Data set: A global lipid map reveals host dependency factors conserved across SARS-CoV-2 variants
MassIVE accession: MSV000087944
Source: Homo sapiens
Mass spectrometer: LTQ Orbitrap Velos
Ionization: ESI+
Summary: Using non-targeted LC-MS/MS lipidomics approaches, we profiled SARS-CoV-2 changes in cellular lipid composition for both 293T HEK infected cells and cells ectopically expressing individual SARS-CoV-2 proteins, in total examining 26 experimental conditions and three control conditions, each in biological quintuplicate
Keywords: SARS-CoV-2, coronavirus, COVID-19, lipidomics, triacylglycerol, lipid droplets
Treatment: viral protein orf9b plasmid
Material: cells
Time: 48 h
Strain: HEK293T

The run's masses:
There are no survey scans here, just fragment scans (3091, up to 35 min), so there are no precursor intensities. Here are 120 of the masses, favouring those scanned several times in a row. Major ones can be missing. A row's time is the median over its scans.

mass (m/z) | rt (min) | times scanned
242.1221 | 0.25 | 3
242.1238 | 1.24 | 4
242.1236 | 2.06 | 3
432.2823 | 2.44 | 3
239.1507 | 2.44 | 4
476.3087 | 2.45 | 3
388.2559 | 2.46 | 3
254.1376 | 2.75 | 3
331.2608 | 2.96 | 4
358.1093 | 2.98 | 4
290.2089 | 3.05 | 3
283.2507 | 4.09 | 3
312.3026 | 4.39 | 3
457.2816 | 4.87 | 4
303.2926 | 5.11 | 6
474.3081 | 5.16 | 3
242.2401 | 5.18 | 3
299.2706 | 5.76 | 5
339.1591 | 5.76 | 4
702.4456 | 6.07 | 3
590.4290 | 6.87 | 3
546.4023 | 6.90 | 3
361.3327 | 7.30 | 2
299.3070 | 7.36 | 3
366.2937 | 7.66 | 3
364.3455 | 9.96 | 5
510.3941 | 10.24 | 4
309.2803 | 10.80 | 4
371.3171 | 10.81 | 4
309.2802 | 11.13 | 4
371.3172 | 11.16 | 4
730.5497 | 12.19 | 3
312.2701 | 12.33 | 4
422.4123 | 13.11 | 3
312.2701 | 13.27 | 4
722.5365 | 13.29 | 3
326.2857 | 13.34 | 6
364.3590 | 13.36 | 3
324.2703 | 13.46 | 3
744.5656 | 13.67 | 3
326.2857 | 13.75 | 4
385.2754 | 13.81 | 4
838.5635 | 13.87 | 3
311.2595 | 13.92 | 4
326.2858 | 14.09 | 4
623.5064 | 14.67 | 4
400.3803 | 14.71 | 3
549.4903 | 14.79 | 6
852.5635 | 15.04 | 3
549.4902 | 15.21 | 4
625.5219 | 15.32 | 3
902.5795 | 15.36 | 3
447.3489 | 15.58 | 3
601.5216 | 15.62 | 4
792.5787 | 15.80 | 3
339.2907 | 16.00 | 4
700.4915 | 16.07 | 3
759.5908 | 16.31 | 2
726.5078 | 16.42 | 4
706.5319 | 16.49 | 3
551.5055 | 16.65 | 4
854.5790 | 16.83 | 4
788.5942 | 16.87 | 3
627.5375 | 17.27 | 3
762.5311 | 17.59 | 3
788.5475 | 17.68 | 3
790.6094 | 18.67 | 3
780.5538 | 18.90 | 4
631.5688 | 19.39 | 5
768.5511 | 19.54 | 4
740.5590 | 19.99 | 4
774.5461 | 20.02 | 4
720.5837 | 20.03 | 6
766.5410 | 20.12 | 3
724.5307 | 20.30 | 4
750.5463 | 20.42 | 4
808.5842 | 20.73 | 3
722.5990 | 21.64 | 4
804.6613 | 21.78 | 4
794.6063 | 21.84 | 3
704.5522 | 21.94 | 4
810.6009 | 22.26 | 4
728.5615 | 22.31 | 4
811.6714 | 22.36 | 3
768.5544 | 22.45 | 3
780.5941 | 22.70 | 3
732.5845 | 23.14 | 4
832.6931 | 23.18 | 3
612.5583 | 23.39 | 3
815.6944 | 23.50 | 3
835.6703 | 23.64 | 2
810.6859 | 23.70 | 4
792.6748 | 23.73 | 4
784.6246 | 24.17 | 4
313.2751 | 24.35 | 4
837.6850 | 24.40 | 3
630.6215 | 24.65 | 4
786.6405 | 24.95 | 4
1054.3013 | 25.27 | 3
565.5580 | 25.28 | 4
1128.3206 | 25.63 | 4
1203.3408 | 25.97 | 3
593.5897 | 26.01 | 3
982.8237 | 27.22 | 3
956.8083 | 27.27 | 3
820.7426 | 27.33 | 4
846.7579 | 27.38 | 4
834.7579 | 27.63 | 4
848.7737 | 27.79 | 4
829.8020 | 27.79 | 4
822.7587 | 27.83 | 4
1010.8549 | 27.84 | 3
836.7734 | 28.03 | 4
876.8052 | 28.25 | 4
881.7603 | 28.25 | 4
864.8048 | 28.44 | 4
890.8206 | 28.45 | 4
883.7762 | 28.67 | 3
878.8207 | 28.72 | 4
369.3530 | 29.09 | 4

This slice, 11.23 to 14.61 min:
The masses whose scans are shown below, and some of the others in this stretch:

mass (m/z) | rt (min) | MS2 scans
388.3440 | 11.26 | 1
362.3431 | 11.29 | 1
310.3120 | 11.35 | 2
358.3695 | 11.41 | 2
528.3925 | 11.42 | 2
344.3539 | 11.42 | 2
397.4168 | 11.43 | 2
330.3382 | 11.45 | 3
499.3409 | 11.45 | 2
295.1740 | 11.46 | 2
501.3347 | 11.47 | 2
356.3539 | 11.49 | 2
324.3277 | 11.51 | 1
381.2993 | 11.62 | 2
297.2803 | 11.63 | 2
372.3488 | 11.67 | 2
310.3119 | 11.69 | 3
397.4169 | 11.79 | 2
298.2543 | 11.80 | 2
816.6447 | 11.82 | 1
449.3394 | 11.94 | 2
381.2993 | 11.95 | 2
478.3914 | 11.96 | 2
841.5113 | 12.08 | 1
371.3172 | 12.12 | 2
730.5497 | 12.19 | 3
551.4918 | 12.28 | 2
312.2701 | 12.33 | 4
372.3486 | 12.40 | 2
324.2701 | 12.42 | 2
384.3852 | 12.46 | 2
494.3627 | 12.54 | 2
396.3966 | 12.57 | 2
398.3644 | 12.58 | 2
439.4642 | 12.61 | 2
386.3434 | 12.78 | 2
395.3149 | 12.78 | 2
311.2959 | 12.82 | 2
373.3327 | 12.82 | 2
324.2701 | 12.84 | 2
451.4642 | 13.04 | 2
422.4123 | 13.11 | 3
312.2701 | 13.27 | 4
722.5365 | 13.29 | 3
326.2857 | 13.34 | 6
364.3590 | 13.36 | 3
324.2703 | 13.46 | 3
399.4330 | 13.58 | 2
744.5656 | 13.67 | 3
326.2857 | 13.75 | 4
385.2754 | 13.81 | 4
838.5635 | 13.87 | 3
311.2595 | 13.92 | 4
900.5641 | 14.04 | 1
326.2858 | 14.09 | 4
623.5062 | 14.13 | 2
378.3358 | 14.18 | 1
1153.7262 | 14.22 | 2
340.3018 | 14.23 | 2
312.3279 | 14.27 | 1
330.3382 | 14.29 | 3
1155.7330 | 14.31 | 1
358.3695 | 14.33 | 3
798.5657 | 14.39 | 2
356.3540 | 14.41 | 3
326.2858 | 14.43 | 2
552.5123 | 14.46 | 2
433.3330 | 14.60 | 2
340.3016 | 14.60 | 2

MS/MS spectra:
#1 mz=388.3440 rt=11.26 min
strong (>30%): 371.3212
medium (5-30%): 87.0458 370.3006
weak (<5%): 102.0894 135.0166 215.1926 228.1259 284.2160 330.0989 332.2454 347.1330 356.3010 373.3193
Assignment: Ion formula probably C22H46NO4+. A better scan would help confirm this.

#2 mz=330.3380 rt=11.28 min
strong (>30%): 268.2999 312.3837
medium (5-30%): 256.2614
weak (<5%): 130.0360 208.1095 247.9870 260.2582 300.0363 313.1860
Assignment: Composition C20H44NO2+; not identified further.

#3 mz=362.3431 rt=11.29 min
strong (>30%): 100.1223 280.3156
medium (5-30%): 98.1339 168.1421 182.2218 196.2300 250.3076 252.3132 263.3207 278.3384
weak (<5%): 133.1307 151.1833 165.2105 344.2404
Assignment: Ion formula probably C24H44NO+. Much of the strong signal is not assigned to this ion.

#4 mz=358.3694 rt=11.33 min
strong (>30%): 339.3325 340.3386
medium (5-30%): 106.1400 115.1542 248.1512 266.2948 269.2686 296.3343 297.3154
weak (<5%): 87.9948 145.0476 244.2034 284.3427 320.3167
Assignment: Composition C22H48NO2+; not identified further. A better scan would help confirm this.

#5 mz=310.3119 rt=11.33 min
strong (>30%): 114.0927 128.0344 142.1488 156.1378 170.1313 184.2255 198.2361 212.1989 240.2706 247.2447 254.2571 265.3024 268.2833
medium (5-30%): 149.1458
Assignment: Ion formula probably C20H40NO+. Much of the strong signal is not assigned to this ion.

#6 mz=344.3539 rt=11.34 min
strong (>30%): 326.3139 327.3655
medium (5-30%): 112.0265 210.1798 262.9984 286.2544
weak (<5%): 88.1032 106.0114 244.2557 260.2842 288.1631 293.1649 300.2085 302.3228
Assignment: Ion formula probably C21H46NO2+. Much of the strong signal is not assigned to this ion.

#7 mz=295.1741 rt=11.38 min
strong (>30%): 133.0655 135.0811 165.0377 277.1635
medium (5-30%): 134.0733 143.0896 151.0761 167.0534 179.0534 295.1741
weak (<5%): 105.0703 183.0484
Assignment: Ion formula probably C17H27O2S+. Confidence 0.79.
Fragment ions:
105.0703: C8H9+
133.0655: C9H9O+
134.0733: C9H10O+•
135.0811: C9H11O+
143.0896: C8H15S+
151.0761: C9H11O2+
165.0377: C9H9OS+
167.0534: C9H11OS+
179.0534: C10H11OS+
277.1635: C17H25OS+ (H2O lost)
295.1741: C17H27O2S+ precursor

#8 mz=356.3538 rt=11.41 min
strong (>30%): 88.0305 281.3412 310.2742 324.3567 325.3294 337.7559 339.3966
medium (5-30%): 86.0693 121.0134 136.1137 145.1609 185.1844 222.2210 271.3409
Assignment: Ion formula probably C22H46NO2+. Much of the strong signal is not assigned to this ion.

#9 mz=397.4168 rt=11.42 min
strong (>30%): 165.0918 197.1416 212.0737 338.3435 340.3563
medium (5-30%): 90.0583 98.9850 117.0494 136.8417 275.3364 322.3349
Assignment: Ion formula probably C25H53N2O+.

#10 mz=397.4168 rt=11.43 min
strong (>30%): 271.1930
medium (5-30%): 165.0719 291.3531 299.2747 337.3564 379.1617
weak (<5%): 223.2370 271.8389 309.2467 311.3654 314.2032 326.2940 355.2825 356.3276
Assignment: Ion formula probably C25H53N2O+. A better scan would help confirm this. Much of the strong signal is not assigned to this ion.

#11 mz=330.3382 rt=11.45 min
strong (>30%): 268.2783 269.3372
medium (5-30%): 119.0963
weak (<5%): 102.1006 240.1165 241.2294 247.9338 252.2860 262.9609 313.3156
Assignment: Ion formula probably C20H44NO2+. A better scan would help confirm this. Confidence 0.75.
Ranked candidates for C20H40O2 [M+NH4]+:
eicosanoate, CCCCCCCCCCCCCCCCCCCC(=O)O, p=22%
none of these, p=78%

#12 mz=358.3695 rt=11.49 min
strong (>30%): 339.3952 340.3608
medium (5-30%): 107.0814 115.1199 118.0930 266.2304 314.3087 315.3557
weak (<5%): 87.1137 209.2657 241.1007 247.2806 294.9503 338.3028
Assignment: Composition C22H48NO2+; not identified further.

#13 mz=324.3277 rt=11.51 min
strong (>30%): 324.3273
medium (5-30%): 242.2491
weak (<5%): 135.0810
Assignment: Composition C21H42NO+; not identified further. Confidence 0.99.
Fragment ions:
242.2491: C15H32NO+ (C6H10 lost)
324.3273: C21H42NO+ precursor

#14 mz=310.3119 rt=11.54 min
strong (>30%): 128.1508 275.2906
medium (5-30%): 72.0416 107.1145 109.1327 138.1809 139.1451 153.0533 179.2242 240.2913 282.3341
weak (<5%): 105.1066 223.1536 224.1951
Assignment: Ion formula probably C20H40NO+. A better scan would help confirm this. Much of the strong signal is not assigned to this ion.

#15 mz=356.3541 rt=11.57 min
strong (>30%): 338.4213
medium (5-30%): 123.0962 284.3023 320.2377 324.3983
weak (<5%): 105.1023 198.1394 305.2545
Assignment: Ion formula probably C22H46NO2+. Much of the strong signal is not assigned to this ion.

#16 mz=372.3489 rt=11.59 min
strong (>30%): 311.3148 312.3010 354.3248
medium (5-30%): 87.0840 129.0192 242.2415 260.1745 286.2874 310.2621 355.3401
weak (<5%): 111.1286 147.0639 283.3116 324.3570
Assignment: Ion formula probably C22H46NO3+.

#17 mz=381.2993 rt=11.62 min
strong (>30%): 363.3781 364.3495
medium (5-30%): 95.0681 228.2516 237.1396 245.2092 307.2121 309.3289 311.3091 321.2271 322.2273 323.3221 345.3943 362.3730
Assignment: Ion formula probably C21H42NaO4+. This ion alone may not settle the call. Much of the strong signal is not assigned to this ion.

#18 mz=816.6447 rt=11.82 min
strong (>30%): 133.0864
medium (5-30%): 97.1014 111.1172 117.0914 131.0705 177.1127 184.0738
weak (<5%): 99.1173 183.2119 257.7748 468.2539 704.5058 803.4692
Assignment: Likely formula C42H86O13 ([M+NH4]+, ion C42H90NO13+). Confidence 0.91. Class: Organooxygen compounds.
Fragment ions:
97.1014: C7H13+
111.1172: C8H15+
117.0914: C6H13O2+
131.0705: C6H11O3+
133.0864: C6H13O3+
177.1127: C8H17O4+
Ranked candidates for C42H86O13 [M+NH4]+:
CCCCCCCCCCCCCCCCCCOCCOCCOCCOCCOCCOCCOCCOCCOCCOCCOCCOCCO, p=49%
none of these, p=51%

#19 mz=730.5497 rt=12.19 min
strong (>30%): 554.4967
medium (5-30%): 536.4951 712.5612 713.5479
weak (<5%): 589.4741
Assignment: Likely formula C40H75NO10 ([M+H]+, ion C40H76NO10+). Confidence 0.91. Class: Sphingolipids. A better scan would help confirm this.
Fragment ions:
554.4967: C37H64NO2+
713.5479: C40H75NO9+•
Ranked candidates for C40H75NO10 [M+H]+:
CCCCCCC=CCCCCCCCCCC(O)C(COC1OC(C(=O)O)C(O)C(O)C1O)NC(=O)C(O)CCCCCCCCCCCC, p=40%
none of these, p=60%

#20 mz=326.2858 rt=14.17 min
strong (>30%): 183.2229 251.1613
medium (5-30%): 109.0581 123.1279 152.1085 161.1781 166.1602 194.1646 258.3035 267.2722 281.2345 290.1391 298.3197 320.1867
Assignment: Ion formula probably C23H36N+. A better scan would help confirm this. Much of the strong signal is not assigned to this ion.

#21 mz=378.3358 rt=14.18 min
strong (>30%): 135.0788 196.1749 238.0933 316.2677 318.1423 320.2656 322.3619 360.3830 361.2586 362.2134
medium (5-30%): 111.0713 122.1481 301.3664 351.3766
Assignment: Ion formula probably C22H45NNaO2+. This ion alone may not settle the call. Much of the strong signal is not assigned to this ion.

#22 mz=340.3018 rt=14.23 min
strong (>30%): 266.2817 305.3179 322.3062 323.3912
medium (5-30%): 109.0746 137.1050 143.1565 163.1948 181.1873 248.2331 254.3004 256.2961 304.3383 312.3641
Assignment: Ion formula probably C24H38N+. A better scan would help confirm this. Much of the strong signal is not assigned to this ion.

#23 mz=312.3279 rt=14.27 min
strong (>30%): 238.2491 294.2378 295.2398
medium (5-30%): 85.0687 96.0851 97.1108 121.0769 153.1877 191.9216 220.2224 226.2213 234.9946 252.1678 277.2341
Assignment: Ion formula probably C20H42NO+. A better scan would help confirm this. Much of the strong signal is not assigned to this ion.

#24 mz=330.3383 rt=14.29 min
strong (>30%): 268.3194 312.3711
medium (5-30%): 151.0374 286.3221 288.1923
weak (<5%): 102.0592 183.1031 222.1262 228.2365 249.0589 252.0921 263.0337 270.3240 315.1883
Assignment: Ion formula probably C20H44NO2+.

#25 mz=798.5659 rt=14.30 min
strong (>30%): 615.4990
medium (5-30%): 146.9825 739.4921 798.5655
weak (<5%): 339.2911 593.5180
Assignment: Likely formula C42H82NO9P ([M+Na]+, ion C42H82NNaO9P+). Confidence 0.76.
Fragment ions:
146.9825: C2H5NaO4P+
739.4921: C39H73NaO9P+ (C3H9N lost)
798.5655: C42H82NNaO9P+ precursor

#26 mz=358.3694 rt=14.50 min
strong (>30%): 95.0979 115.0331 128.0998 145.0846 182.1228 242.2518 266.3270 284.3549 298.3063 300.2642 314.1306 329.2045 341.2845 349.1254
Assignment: Ion formula probably C22H48NO2+. Much of the strong signal is not assigned to this ion.

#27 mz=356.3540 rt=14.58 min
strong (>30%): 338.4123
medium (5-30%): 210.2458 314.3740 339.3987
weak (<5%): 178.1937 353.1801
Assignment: Composition C22H46NO2+; not identified further. A better scan would help confirm this. Much of the strong signal is not assigned to this ion.

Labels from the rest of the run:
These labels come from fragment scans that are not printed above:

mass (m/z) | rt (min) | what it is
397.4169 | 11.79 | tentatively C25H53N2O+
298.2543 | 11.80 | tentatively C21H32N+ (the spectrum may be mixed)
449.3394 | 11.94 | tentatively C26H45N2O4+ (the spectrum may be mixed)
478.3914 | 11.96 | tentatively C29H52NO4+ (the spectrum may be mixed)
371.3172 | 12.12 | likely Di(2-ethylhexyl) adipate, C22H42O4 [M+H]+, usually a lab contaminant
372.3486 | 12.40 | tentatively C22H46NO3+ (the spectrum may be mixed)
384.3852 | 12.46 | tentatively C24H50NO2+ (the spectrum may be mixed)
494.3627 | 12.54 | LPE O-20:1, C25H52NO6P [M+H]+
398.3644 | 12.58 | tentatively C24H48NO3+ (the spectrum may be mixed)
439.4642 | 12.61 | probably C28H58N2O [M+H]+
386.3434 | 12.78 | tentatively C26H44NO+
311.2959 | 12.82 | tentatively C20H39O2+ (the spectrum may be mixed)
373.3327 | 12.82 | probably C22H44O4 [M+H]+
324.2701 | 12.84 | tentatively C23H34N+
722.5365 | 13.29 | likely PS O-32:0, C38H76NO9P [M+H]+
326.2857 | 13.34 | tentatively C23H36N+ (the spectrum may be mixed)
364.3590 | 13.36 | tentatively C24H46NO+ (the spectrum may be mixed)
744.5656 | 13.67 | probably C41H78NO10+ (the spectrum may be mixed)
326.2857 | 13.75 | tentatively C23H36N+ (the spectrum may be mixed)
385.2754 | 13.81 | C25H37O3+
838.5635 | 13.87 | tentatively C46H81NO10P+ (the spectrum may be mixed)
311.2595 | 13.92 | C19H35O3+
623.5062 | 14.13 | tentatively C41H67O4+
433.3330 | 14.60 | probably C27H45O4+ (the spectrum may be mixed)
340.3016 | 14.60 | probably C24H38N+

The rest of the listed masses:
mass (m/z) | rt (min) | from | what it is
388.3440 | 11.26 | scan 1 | tentatively C22H46NO4+
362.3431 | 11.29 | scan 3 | tentatively C24H44NO+ (the spectrum may be mixed)
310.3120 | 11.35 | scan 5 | tentatively C20H40NO+ (the spectrum may be mixed)
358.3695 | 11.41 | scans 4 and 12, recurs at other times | probably C22H48NO2+ (perhaps background, or a peak's tail)
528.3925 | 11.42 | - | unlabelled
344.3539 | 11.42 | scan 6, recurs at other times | tentatively C21H46NO2+ (the spectrum may be mixed) (perhaps background, or a peak's tail)
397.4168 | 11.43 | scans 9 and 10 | tentatively C25H53N2O+
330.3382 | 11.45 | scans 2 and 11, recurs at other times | probably C20H44NO2+ (perhaps background, or a peak's tail)
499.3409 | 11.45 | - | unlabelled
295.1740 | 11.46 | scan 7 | tentatively C17H27O2S+
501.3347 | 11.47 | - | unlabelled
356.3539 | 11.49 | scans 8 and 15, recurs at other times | tentatively C22H46NO2+ (the spectrum may be mixed) (perhaps background, or a peak's tail)
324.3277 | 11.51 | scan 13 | C21H42NO+
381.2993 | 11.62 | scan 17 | tentatively C21H42NaO4+ (the spectrum may be mixed)
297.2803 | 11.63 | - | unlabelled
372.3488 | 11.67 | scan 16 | tentatively C22H46NO3+
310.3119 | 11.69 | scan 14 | tentatively C20H40NO+ (the spectrum may be mixed)
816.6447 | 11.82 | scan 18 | probably C42H86O13 [M+NH4]+
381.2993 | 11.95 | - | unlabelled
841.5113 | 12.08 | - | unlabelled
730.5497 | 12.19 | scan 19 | probably C40H75NO10 [M+H]+
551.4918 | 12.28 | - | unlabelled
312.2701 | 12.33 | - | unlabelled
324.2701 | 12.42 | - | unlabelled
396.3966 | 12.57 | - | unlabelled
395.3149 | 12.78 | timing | probably [M+Na]+ of the molecule that gives 373.3327 (C22H44O4)
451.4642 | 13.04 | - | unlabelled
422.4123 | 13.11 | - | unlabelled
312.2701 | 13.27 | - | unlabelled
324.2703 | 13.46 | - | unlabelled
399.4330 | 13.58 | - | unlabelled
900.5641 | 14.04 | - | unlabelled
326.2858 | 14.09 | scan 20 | tentatively C23H36N+ (the spectrum may be mixed)
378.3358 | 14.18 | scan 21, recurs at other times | tentatively C22H45NNaO2+ (the spectrum may be mixed) (perhaps background, or a peak's tail)
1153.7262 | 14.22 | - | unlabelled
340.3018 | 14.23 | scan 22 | tentatively C24H38N+ (the spectrum may be mixed)
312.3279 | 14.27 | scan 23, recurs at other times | tentatively C20H42NO+ (the spectrum may be mixed) (perhaps background, or a peak's tail)
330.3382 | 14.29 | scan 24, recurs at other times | tentatively C20H44NO2+ (perhaps background, or a peak's tail)
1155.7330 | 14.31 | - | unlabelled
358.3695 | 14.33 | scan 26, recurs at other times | tentatively C22H48NO2+ (the spectrum may be mixed) (perhaps background, or a peak's tail)
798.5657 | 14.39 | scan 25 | probably C42H82NO9P [M+Na]+
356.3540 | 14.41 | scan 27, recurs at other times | probably C22H46NO2+ (the spectrum may be mixed) (perhaps background, or a peak's tail)
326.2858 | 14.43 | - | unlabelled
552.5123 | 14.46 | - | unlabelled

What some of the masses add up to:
- At 12.82 min, 2 masses probably come from one molecule, C22H44O4: 373.3327 [M+H]+ and 395.3149 [M+Na]+.